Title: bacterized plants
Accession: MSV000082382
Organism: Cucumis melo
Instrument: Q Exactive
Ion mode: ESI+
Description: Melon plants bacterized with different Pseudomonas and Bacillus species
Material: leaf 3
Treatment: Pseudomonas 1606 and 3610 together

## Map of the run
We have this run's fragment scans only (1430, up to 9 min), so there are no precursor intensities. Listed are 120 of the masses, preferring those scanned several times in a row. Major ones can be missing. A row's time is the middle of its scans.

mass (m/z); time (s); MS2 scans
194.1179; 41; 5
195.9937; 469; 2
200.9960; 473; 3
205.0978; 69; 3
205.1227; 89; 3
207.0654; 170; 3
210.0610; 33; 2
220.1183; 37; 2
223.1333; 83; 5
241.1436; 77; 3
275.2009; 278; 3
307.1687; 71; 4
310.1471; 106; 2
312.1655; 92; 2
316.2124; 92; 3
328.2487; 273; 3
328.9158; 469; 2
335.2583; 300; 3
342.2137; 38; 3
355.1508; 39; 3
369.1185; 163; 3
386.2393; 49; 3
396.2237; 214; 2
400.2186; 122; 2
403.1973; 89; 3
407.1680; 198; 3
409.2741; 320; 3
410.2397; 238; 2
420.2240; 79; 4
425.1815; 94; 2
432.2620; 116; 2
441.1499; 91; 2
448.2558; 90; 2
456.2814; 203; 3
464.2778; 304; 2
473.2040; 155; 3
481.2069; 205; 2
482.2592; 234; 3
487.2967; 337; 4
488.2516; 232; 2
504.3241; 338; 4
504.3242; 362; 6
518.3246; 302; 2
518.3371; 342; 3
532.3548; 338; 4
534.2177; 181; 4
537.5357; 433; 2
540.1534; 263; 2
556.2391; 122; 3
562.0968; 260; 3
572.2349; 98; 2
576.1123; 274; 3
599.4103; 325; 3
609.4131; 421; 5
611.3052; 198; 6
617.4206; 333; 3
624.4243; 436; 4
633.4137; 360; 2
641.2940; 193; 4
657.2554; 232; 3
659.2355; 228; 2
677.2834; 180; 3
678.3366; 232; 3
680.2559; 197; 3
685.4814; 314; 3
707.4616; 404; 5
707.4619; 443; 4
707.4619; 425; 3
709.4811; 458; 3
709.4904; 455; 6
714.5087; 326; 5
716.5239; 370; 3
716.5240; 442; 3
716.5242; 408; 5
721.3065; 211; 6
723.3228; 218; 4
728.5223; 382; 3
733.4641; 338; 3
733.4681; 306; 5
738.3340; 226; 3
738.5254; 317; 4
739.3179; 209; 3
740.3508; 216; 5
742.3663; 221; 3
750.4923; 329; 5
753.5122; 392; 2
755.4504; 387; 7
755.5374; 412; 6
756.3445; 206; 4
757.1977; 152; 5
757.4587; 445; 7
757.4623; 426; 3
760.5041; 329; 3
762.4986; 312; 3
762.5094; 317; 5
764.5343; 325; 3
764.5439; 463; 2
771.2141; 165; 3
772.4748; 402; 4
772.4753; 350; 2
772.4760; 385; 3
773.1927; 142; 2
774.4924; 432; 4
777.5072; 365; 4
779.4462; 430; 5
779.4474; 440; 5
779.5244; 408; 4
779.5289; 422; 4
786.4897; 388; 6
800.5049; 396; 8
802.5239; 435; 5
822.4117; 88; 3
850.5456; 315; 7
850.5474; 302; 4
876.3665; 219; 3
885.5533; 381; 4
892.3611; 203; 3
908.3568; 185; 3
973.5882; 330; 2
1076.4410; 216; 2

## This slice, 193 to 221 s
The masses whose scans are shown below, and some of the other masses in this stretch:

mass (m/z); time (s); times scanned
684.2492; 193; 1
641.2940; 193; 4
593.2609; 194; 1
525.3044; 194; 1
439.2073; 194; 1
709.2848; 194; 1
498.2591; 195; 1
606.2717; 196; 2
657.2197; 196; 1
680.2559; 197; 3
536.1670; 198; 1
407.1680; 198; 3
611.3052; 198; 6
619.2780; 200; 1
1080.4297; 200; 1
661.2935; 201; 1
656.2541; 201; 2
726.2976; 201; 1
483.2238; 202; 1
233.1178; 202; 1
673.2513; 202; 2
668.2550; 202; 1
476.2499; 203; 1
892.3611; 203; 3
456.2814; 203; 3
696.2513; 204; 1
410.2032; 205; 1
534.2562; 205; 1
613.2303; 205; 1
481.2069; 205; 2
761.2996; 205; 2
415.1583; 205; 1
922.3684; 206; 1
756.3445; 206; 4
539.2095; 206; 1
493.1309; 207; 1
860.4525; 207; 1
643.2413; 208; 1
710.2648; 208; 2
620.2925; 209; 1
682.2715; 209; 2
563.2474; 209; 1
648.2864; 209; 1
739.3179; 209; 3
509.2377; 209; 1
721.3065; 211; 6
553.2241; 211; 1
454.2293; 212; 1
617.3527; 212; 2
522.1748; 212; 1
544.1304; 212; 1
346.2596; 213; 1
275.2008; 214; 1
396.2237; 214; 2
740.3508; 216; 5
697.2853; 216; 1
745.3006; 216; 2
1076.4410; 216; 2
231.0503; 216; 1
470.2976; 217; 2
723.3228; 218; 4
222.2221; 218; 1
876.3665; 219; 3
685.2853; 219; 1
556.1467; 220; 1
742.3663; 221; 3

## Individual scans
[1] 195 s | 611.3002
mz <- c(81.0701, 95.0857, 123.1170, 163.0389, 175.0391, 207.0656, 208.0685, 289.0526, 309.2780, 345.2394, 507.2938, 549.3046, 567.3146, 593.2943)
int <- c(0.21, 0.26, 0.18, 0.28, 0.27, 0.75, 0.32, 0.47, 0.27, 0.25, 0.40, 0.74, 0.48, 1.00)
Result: Fragments with one fitting formula: 123.1170 C9H15+, 95.0857 C7H11+, 81.0701 C6H9+.

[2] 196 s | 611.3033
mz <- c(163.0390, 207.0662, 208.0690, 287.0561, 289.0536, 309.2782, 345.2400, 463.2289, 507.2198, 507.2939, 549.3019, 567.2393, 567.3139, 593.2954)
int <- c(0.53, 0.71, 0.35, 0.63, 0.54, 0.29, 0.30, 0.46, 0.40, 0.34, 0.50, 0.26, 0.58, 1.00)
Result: Ion formula probably C29H48NaO12+. This scan alone may not settle the call. (p = 0.74).
Peak assignments: 593.2954 C29H46NaO11+ (H2O lost); 567.3139 C28H48NaO10+ (CO2 lost); 549.3019 C28H46NaO9+ (CH2O3 lost); 507.2198 C24H36NaO10+; 463.2289 C23H36NaO8+; 345.2400 C20H34NaO3+; 309.2782 C20H37O2+; 289.0536 C9H14NaO9+; 287.0561 C15H11O6+; 207.0662 C11H11O4+; 163.0390 C9H7O3+

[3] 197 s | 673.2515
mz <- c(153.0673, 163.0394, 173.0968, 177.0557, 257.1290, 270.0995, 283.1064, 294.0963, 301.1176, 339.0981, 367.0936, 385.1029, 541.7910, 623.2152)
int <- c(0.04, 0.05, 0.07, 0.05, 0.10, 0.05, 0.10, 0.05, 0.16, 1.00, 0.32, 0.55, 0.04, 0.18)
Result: Ion C35H37N4O10+, likely [M+H]+ of C35H36N4O10; structure open. (p = 0.94). Likely class: Tetrapyrroles and derivatives.
Peak assignments: 623.2152 C34H31N4O8+; 385.1029 C19H17N2O7+; 367.0936 C19H15N2O6+; 339.0981 C18H15N2O5+; 301.1176 C16H17N2O4+; 257.1290 C15H17N2O2+; 177.0557 C10H9O3+; 173.0968 C12H13O+; 163.0394 C9H7O3+

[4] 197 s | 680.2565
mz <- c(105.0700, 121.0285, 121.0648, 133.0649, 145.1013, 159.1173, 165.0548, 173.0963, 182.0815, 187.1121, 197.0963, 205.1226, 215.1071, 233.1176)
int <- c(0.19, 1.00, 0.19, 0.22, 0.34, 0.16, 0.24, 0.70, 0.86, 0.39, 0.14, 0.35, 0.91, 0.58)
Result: Tentative formulas, best first: C32H42NO15+, score 0.76. Top candidate: [M+NH4]+ of C32H38O15. Under C32H42NO15+: fragment formulas: 233.1176 C14H17O3+, 215.1071 C14H15O2+, 205.1226 C13H17O2+, 197.0963 C14H13O+, 187.1121 C13H15O+, 182.0815 C9H12NO3+, 173.0963 C12H13O+, 165.0548 C9H9O3+, 159.1173 C12H15+, 145.1013 C11H13+, 133.0649 C9H9O+, 121.0648 C8H9O+, 121.0285 C7H5O2+, 105.0700 C8H9+.

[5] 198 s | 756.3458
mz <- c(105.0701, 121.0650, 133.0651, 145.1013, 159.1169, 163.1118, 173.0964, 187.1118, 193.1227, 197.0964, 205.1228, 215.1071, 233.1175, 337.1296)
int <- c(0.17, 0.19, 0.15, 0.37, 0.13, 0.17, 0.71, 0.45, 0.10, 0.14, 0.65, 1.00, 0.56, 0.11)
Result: Ion formula probably C36H54NO16+. (p = 0.57).
Peak assignments: 337.1296 C17H21O7+; 233.1175 C14H17O3+; 215.1071 C14H15O2+; 205.1228 C13H17O2+; 197.0964 C14H13O+; 193.1227 C12H17O2+; 187.1118 C13H15O+; 173.0964 C12H13O+; 163.1118 C11H15O+; 159.1169 C12H15+; 145.1013 C11H13+; 133.0651 C9H9O+; 121.0650 C8H9O+; 105.0701 C8H9+

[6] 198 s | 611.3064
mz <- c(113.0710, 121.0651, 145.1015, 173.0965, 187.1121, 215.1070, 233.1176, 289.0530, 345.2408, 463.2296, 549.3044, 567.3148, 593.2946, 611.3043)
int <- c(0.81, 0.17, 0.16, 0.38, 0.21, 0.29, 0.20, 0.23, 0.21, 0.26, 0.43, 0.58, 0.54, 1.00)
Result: Ion C29H48NaO12+, likely [M+Na]+ of C29H48O12; structure open. This scan alone may not settle the call. (p = 0.80).
Peak assignments: 611.3043 C29H48NaO12+ (precursor); 593.2946 C29H46NaO11+ (H2O lost); 567.3148 C28H48NaO10+ (CO2 lost); 549.3044 C28H46NaO9+ (CH2O3 lost); 463.2296 C23H36NaO8+; 345.2408 C20H34NaO3+; 289.0530 C9H14NaO9+; 233.1176 C14H17O3+; 215.1070 C14H15O2+; 187.1121 C13H15O+; 173.0965 C12H13O+; 145.1015 C11H13+; 121.0651 C8H9O+

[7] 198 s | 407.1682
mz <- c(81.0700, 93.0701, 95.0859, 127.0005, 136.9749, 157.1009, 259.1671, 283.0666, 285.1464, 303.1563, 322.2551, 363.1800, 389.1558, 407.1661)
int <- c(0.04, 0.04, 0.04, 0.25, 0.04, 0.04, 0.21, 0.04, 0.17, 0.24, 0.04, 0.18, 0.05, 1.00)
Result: Ion C19H28NaO8+, likely [M+Na]+ of C19H28O8; structure open. (p = 0.96).
Peak assignments: 407.1661 C19H28NaO8+ (precursor); 303.1563 C16H24NaO4+; 285.1464 C16H22NaO3+; 259.1671 C15H24NaO2+; 157.1009 C12H13+; 127.0005 C3H4NaO4+; 95.0859 C7H11+; 93.0701 C7H9+; 81.0700 C6H9+

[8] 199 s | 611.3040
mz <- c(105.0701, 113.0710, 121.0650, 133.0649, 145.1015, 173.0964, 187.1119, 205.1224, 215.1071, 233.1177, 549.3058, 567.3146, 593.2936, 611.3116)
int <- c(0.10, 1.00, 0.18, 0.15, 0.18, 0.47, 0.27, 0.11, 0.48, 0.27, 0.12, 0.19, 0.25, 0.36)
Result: Ion C29H48NaO12+, likely [M+Na]+ of C29H48O12; structure open. (p = 0.84). Likely class: Prenol lipids. This scan alone may not settle the call.
Peak assignments: 611.3116 C29H48NaO12+ (precursor); 593.2936 C29H46NaO11+ (H2O lost); 567.3146 C28H48NaO10+ (CO2 lost); 549.3058 C28H46NaO9+ (CH2O3 lost); 233.1177 C14H17O3+; 215.1071 C14H15O2+; 205.1224 C13H17O2+; 187.1119 C13H15O+; 173.0964 C12H13O+; 145.1015 C11H13+; 133.0649 C9H9O+; 121.0650 C8H9O+; 105.0701 C8H9+

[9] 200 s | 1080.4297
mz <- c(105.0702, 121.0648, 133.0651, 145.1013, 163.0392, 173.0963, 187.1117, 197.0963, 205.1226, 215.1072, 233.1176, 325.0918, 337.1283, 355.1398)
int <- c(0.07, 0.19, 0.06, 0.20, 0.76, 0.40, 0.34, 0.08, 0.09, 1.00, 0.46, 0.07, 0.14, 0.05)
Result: Fragments with one fitting formula: 145.1013 C11H13+, 121.0648 C8H9O+, 105.0702 C8H9+.

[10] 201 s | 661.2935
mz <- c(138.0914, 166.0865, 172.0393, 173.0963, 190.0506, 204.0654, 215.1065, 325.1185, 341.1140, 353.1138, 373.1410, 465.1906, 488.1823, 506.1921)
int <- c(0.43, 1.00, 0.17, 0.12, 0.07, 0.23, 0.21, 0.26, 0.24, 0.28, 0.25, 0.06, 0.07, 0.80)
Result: Fragments with one fitting formula: 138.0914 C8H12NO+.

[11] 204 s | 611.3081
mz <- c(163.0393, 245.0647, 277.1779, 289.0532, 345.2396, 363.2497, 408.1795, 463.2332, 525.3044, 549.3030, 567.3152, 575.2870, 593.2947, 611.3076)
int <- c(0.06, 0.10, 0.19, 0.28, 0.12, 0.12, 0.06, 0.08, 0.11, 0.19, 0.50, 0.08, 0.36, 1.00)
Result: Ion C29H48NaO12+, likely [M+Na]+ of C29H48O12; structure open. (p = 0.97).
Peak assignments: 611.3076 C29H48NaO12+ (precursor); 593.2947 C29H46NaO11+ (H2O lost); 567.3152 C28H48NaO10+ (CO2 lost); 549.3030 C28H46NaO9+ (CH2O3 lost); 525.3044 C26H46NaO9+ (C3H2O3 lost); 363.2497 C20H36NaO4+; 345.2396 C20H34NaO3+; 289.0532 C9H14NaO9+; 277.1779 C15H26NaO3+; 163.0393 C9H7O3+

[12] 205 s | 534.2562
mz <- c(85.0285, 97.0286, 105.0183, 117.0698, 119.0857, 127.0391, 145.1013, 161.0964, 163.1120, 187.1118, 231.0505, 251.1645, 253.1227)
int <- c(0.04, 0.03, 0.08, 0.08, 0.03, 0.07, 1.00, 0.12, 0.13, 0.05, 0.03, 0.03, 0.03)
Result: Tentative formulas, best first: C24H40NO12+, score 0.83. Top candidate: [M+NH4]+ of C24H36O12. Under C24H40NO12+: assigned product ions: 187.1118 C13H15O+, 163.1120 C11H15O+, 161.0964 C11H13O+, 145.1013 C11H13+, 127.0391 C6H7O3+, 117.0698 C9H9+, 105.0183 C3H5O4+, 85.0285 C4H5O2+.

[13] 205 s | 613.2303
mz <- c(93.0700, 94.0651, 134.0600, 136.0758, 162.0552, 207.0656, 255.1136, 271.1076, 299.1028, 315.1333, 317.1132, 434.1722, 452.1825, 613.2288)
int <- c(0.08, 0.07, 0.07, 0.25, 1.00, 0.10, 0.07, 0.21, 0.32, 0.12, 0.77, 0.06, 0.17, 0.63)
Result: Fragments with one fitting formula: 136.0758 C8H10NO+, 94.0651 C6H8N+, 93.0700 C7H9+.

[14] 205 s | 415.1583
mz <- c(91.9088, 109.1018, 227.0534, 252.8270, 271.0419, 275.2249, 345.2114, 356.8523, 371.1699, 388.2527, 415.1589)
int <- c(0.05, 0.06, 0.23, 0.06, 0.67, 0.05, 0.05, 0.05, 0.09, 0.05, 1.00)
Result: Ion C17H28NaO10+, likely [M+Na]+ of C17H28O10; structure open. (p = 0.90).
Peak assignments: 415.1589 C17H28NaO10+ (precursor); 271.0419 C9H12NaO8+; 227.0534 C8H12NaO6+; 109.1018 C8H13+
Structure candidates for C17H28O10 [M+Na]+, most likely first: 0.19 CCCCCCCC(=O)OC1OC(COC(=O)CC(=O)O)C(O)C(O)C1O (in silico); 0.81 other

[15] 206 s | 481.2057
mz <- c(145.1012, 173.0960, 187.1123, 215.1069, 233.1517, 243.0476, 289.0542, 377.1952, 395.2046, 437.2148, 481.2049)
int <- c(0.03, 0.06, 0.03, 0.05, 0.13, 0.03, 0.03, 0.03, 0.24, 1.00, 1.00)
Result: Ion C22H34NaO10+, likely [M+Na]+ of C22H34O10; structure open. (p = 0.96).
Peak assignments: 481.2049 C22H34NaO10+ (precursor); 437.2148 C21H34NaO8+ (CO2 lost); 395.2046 C19H32NaO7+ (C3H2O3 lost); 233.1517 C13H22NaO2+; 215.1069 C14H15O2+; 173.0960 C12H13O+
Structure candidates for C22H34O10 [M+Na]+, most likely first: 0.29 CC1=CC(=O)CC(C)(C)C1CCC(C)OC1OC(COC(=O)CC(=O)O)C(O)C(O)C1O; 0.71 other

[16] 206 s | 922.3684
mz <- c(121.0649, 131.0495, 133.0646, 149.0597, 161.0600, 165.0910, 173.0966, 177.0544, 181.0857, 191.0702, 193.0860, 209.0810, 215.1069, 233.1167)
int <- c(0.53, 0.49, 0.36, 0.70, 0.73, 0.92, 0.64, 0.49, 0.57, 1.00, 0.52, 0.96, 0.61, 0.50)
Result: Fragments with one fitting formula: 121.0649 C8H9O+.

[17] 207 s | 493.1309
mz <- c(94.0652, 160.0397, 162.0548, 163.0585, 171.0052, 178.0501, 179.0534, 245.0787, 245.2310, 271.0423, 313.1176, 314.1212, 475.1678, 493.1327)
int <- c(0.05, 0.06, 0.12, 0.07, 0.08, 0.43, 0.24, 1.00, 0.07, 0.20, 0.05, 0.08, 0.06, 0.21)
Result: Ion formula probably C21H26NaO12+. This ion alone may not settle the call. (p = 0.62).
Peak assignments: 493.1327 C21H26NaO12+ (precursor); 271.0423 C9H12NaO8+; 245.0787 C12H14NaO4+

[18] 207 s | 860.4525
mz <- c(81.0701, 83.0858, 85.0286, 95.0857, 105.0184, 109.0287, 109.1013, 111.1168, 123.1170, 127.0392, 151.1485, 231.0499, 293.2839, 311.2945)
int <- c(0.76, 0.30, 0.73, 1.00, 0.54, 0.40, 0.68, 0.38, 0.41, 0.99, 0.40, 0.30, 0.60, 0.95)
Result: Fragments with one fitting formula: 151.1485 C11H19+, 127.0392 C6H7O3+, 123.1170 C9H15+, 111.1168 C8H15+, 109.1013 C8H13+, 109.0287 C6H5O2+, 105.0184 C3H5O4+, 95.0857 C7H11+, 85.0286 C4H5O2+, 83.0858 C6H11+, 81.0701 C6H9+.

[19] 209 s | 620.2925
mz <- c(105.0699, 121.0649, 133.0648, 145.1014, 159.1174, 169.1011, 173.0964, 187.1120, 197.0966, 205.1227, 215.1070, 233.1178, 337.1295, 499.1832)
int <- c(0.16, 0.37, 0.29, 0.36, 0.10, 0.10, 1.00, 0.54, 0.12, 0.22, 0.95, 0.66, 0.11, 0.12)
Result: Tentative formulas, best first: C28H46NO14+, score 0.85. Top candidate: [M+NH4]+ of C28H42O14. Under C28H46NO14+: fragments: 337.1295 C17H21O7+, 233.1178 C14H17O3+, 215.1070 C14H15O2+, 205.1227 C13H17O2+, 197.0966 C14H13O+, 187.1120 C13H15O+, 173.0964 C12H13O+, 169.1011 C13H13+, 159.1174 C12H15+, 145.1014 C11H13+, 133.0648 C9H9O+, 121.0649 C8H9O+, 105.0699 C8H9+.

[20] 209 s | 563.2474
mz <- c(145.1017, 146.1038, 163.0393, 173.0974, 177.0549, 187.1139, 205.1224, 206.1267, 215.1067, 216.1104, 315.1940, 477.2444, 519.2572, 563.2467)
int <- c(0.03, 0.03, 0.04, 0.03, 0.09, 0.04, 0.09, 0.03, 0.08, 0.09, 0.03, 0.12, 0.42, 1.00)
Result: Ion formula probably C27H40NaO11+. (p = 0.82).
Peak assignments: 563.2467 C27H40NaO11+ (precursor); 519.2572 C26H40NaO9+ (CO2 lost); 477.2444 C24H38NaO8+ (C3H2O3 lost); 315.1940 C18H28NaO3+; 215.1067 C14H15O2+; 205.1224 C13H17O2+; 177.0549 C10H9O3+; 163.0393 C9H7O3+; 145.1017 C11H13+

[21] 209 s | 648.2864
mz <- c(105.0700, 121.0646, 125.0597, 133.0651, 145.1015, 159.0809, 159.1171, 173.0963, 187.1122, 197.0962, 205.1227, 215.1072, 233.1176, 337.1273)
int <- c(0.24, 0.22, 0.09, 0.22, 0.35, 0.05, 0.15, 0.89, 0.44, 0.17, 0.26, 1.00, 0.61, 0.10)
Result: Tentative formulas, best first: C29H46NO15+, score 0.74. Top candidate: [M+NH4]+ of C29H42O15. Under C29H46NO15+: assigned ions: 337.1273 C17H21O7+, 233.1176 C14H17O3+, 215.1072 C14H15O2+, 205.1227 C13H17O2+, 197.0962 C14H13O+, 187.1122 C13H15O+, 173.0963 C12H13O+, 159.1171 C12H15+, 159.0809 C11H11O+, 145.1015 C11H13+, 133.0651 C9H9O+, 125.0597 C7H9O2+, 121.0646 C8H9O+, 105.0700 C8H9+.

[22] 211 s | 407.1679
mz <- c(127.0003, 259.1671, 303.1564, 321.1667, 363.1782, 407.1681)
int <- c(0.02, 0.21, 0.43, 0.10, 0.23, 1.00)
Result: Ion C19H28NaO8+, likely [M+Na]+ of C19H28O8; structure open. (p = 0.99).
Peak assignments: 407.1681 C19H28NaO8+ (precursor); 363.1782 C18H28NaO6+ (CO2 lost); 321.1667 C16H26NaO5+ (C3H2O3 lost); 303.1564 C16H24NaO4+; 259.1671 C15H24NaO2+

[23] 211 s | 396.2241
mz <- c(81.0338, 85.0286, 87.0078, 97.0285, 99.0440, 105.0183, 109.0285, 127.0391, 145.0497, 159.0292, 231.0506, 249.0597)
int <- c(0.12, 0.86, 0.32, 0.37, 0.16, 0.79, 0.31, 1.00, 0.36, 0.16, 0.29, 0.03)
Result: Ion C17H34NO9+, likely [M+NH4]+ of C17H30O9; structure open. (p = 1.00). Likely class: Fatty Acyls.
Peak assignments: 159.0292 C6H7O5+; 145.0497 C6H9O4+; 127.0391 C6H7O3+; 109.0285 C6H5O2+; 105.0183 C3H5O4+; 99.0440 C5H7O2+; 97.0285 C5H5O2+; 87.0078 C3H3O3+; 85.0286 C4H5O2+; 81.0338 C5H5O+
Structure candidates for C17H30O9 [M+NH4]+, most likely first: 0.17 CCCCCCCCOC1OC(COC(=O)CC(=O)O)C(O)C(O)C1O (in silico); 0.83 other

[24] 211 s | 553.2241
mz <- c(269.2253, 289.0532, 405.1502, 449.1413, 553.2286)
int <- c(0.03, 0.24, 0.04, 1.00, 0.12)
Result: Tentative formulas, best first: C29H38NaO7S+, score 0.50.

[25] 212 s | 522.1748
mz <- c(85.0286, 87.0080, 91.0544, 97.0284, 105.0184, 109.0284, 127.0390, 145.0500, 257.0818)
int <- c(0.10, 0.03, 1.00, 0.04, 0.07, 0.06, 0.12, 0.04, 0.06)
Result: Tentative formulas, best first: C21H33NO12P+, score 0.58; C26H29NNaO9+, score 0.33. Under C21H33NO12P+: fragments: 257.0818 C15H13O4+, 145.0500 C6H9O4+, 127.0390 C6H7O3+, 109.0284 C6H5O2+, 105.0184 C3H5O4+, 97.0284 C5H5O2+, 91.0544 C7H7+, 85.0286 C4H5O2+.

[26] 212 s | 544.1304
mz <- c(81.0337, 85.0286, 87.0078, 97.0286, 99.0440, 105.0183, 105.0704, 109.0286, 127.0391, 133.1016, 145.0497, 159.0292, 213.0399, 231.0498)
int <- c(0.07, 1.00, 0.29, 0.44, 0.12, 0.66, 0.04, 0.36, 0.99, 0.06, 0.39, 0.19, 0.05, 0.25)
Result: Fragments with one fitting formula: 159.0292 C6H7O5+, 145.0497 C6H9O4+, 133.1016 C10H13+, 127.0391 C6H7O3+, 109.0286 C6H5O2+, 105.0183 C3H5O4+, 99.0440 C5H7O2+, 97.0286 C5H5O2+, 87.0078 C3H3O3+, 85.0286 C4H5O2+, 81.0337 C5H5O+.

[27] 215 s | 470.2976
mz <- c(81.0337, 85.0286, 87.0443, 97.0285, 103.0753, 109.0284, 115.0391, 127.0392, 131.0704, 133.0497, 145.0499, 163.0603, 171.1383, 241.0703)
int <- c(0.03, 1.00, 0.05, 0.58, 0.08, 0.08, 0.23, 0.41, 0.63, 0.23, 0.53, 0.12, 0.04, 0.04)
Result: Level 3: related to the [M+NH4]+ ion of 2-octoxy-6-[[(2S,3R,4S,5R)-3,4,5-trihydroxyoxan-2-yl]oxymethyl]oxane-3,4,5-triol, CCCCCCCCOC1OC(COC2OCC(O)C(O)C2O)C(O)C(O)C1O, with +C2H4 (+28.0313 Da). So [M+NH4]+ of C21H40O10. The link is tentative.
Peak assignments: 241.0703 C11H13O6+; 163.0603 C6H11O5+; 145.0499 C6H9O4+; 133.0497 C5H9O4+; 131.0704 C6H11O3+; 127.0392 C6H7O3+; 115.0391 C5H7O3+; 109.0284 C6H5O2+; 103.0753 C5H11O2+; 97.0285 C5H5O2+; 87.0443 C4H7O2+; 85.0286 C4H5O2+; 81.0337 C5H5O+

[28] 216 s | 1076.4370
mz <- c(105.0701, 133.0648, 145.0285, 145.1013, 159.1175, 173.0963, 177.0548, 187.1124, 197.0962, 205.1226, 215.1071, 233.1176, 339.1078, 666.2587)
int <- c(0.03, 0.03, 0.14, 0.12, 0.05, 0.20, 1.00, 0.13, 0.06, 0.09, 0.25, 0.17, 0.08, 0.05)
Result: Fragments with one fitting formula: 159.1175 C12H15+, 145.1013 C11H13+.

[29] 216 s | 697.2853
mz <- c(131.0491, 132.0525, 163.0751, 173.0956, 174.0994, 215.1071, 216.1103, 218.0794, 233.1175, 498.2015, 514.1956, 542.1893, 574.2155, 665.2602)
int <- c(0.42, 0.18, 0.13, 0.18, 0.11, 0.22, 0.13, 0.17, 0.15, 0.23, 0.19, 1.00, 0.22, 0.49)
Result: Ion C36H42N4NaO9+, likely [M+Na]+ of C36H42N4O9; structure open. (p = 0.83). Likely class: Tetrapyrroles and derivatives. This scan alone may not settle the call.
Peak assignments: 665.2602 C35H38N4NaO8+ (CH4O lost); 574.2155 C29H33N3NaO8+; 542.1893 C28H29N3NaO7+; 233.1175 C14H17O3+; 218.0794 C10H13NNaO3+; 216.1103 C10H15N3NaO+; 215.1071 C14H15O2+; 174.0994 C8H13N3Na+; 173.0956 C12H13O+; 163.0751 C10H11O2+; 131.0491 C9H7O+

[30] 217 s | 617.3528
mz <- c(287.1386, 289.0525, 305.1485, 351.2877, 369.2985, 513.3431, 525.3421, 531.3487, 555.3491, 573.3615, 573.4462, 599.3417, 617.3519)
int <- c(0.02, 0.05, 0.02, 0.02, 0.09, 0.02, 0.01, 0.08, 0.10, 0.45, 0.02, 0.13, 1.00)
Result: Ion C29H54NaO12+, likely [M+Na]+ of C29H54O12; structure open. (p = 0.75).
Peak assignments: 617.3519 C29H54NaO12+ (precursor); 599.3417 C29H52NaO11+ (H2O lost); 573.3615 C28H54NaO10+ (CO2 lost); 555.3491 C28H52NaO9+ (CH2O3 lost); 531.3487 C26H52NaO9+ (C3H2O3 lost); 369.2985 C20H42NaO4+; 289.0525 C9H14NaO9+

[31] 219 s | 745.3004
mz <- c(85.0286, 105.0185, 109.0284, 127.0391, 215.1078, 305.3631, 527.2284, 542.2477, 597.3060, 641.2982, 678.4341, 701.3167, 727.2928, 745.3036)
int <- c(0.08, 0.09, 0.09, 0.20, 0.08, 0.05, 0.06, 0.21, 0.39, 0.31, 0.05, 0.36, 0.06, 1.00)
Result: Fragments with one fitting formula: 127.0391 C6H7O3+, 109.0284 C6H5O2+, 105.0185 C3H5O4+, 85.0286 C4H5O2+.

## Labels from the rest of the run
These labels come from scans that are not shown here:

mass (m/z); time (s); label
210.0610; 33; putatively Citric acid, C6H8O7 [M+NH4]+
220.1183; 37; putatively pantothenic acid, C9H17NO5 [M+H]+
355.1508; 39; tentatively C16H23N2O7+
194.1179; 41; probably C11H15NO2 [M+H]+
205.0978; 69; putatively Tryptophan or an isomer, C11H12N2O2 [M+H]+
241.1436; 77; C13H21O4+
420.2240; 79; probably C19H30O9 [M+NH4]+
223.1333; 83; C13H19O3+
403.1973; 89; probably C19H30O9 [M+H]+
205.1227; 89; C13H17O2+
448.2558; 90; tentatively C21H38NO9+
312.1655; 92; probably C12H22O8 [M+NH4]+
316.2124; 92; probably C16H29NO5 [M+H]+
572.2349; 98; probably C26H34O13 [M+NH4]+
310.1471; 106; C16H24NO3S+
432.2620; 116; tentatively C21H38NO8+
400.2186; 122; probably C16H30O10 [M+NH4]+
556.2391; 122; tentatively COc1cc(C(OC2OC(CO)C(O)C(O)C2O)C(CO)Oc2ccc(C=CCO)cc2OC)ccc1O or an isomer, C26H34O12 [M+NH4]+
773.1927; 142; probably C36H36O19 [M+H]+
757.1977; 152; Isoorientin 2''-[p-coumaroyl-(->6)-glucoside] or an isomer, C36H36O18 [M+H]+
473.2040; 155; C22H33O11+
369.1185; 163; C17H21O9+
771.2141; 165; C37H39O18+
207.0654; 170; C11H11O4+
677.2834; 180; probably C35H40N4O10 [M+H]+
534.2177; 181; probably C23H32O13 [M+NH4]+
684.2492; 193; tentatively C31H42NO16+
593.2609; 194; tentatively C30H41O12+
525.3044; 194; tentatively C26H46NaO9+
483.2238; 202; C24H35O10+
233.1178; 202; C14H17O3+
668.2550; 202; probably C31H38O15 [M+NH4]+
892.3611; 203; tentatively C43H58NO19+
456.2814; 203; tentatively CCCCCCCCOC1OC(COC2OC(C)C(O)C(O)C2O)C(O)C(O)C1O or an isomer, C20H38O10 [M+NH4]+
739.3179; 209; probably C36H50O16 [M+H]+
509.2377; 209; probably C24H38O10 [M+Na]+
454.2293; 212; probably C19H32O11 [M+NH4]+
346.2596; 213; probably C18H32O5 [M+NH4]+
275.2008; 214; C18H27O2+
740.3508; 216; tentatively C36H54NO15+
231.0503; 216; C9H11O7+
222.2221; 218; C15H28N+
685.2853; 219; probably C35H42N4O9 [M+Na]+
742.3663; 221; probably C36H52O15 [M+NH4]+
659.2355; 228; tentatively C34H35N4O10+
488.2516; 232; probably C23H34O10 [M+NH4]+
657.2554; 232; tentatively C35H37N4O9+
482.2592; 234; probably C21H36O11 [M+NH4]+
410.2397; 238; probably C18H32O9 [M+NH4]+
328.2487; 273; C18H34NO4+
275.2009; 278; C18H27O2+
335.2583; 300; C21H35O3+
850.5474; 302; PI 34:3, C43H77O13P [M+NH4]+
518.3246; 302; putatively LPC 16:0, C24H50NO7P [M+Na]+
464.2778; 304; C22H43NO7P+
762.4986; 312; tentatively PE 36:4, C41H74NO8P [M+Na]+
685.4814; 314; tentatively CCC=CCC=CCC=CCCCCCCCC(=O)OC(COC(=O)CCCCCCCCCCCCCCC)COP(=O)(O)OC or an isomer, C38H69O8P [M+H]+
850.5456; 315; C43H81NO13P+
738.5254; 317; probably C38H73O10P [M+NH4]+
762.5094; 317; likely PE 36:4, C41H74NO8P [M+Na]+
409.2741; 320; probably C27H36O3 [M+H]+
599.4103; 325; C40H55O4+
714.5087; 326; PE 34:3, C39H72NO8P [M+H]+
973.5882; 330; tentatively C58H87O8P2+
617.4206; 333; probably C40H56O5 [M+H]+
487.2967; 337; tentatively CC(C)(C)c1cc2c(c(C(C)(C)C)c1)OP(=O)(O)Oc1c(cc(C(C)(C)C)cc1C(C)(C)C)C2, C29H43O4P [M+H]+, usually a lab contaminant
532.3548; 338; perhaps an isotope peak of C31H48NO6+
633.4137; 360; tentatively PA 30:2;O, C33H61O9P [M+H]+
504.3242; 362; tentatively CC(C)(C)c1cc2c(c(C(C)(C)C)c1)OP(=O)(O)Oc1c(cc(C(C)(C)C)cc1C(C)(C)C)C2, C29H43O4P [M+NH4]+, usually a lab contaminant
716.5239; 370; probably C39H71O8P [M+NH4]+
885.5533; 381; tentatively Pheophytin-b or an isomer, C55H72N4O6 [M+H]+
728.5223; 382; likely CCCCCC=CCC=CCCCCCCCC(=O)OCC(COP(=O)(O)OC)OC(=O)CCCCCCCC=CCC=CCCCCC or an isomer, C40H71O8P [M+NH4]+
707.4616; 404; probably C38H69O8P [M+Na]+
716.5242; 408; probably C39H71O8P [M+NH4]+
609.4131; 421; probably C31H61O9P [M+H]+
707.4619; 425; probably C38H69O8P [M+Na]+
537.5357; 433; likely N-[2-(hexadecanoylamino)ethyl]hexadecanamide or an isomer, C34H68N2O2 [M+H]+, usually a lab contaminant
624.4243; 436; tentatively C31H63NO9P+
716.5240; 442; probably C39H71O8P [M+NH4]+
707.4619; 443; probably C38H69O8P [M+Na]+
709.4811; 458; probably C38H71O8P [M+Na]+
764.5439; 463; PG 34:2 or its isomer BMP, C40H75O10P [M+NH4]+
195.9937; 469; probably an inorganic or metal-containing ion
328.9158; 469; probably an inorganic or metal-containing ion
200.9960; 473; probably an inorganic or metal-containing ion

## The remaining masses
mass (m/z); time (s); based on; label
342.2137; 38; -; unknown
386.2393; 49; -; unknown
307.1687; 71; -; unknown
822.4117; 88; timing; probably [2M+NH4]+ of the molecule that gives 403.1973 (C19H30O9)
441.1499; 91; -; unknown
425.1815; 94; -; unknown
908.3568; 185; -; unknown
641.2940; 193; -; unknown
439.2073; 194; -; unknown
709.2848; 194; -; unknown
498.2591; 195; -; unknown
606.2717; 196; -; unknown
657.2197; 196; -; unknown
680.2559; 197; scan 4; unknown
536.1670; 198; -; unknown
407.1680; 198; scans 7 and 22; probably C19H28O8 [M+Na]+
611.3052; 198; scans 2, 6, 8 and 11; probably C29H48O12 [M+Na]+
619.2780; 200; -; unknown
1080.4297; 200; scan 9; unknown
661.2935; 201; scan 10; unknown
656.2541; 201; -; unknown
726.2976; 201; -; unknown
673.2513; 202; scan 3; probably C35H36N4O10 [M+H]+
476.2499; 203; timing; probably [M+NH4]+ of the molecule that gives 481.2069 (C22H34O10)
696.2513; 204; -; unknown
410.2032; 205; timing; probably [M+NH4]+ of the molecule that gives 415.1583 (C17H28O10)
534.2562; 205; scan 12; unknown
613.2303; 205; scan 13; unknown
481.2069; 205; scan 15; probably C22H34O10 [M+Na]+
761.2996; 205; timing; probably [M+Na]+ of the molecule that gives 739.3179 (C36H50O16)
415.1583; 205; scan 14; probably C17H28O10 [M+Na]+
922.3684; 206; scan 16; unknown
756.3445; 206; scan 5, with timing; probably [M+NH4]+ of the molecule that gives 739.3179 (C36H50O16)
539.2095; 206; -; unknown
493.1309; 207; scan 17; tentatively C21H26NaO12+
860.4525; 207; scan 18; unknown
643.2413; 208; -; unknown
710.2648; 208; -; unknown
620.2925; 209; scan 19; unknown
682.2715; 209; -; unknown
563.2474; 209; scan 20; tentatively C27H40NaO11+
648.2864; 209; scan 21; unknown
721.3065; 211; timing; probably [M+H-H2O]+ of the molecule that gives 739.3179 (C36H50O16)
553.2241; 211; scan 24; unknown
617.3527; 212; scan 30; probably C29H54O12 [M+Na]+
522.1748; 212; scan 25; unknown
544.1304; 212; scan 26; unknown
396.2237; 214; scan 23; probably C17H30O9 [M+NH4]+
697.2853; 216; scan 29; probably C36H42N4O9 [M+Na]+
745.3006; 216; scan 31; unknown
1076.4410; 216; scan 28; unknown
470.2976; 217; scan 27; probably C21H40O10 [M+NH4]+
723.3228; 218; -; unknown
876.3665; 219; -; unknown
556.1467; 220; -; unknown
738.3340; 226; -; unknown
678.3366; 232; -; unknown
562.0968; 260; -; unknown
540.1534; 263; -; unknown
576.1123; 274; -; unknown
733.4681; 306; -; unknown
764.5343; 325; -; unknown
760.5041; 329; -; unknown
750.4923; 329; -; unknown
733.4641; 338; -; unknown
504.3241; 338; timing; probably [M+NH4]+ of the molecule that gives 487.2967 (C29H43O4P), usually a lab contaminant
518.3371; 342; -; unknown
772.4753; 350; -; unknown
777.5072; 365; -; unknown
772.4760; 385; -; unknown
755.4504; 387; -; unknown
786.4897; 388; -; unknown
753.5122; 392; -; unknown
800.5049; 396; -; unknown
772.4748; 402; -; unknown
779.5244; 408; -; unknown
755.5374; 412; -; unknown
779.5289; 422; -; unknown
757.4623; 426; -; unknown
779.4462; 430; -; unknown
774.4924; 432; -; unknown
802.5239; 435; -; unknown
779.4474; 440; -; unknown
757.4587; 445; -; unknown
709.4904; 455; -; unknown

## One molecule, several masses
- At 89 s, 2 masses probably come from one molecule, C19H30O9: 403.1973 [M+H]+ and 822.4117 [2M+NH4]+.
- At 205 s, 2 masses probably come from one molecule, C22H34O10: 481.2069 [M+Na]+ and 476.2499 [M+NH4]+.
- At 205 s, 2 masses probably come from one molecule, C17H28O10: 415.1583 [M+Na]+ and 410.2032 [M+NH4]+.
- At 209 s, 4 masses probably come from one molecule, C36H50O16: 739.3179 [M+H]+, 761.2996 [M+Na]+, 756.3445 [M+NH4]+ and 721.3065 [M+H-H2O]+.
- At 337 s, 2 masses probably come from one molecule, tentatively CC(C)(C)c1cc2c(c(C(C)(C)C)c1)OP(=O)(O)Oc1c(cc(C(C)(C)C)cc1C(C)(C)C)C2 (C29H43O4P), usually a lab contaminant: 487.2967 [M+H]+ and 504.3241 [M+NH4]+.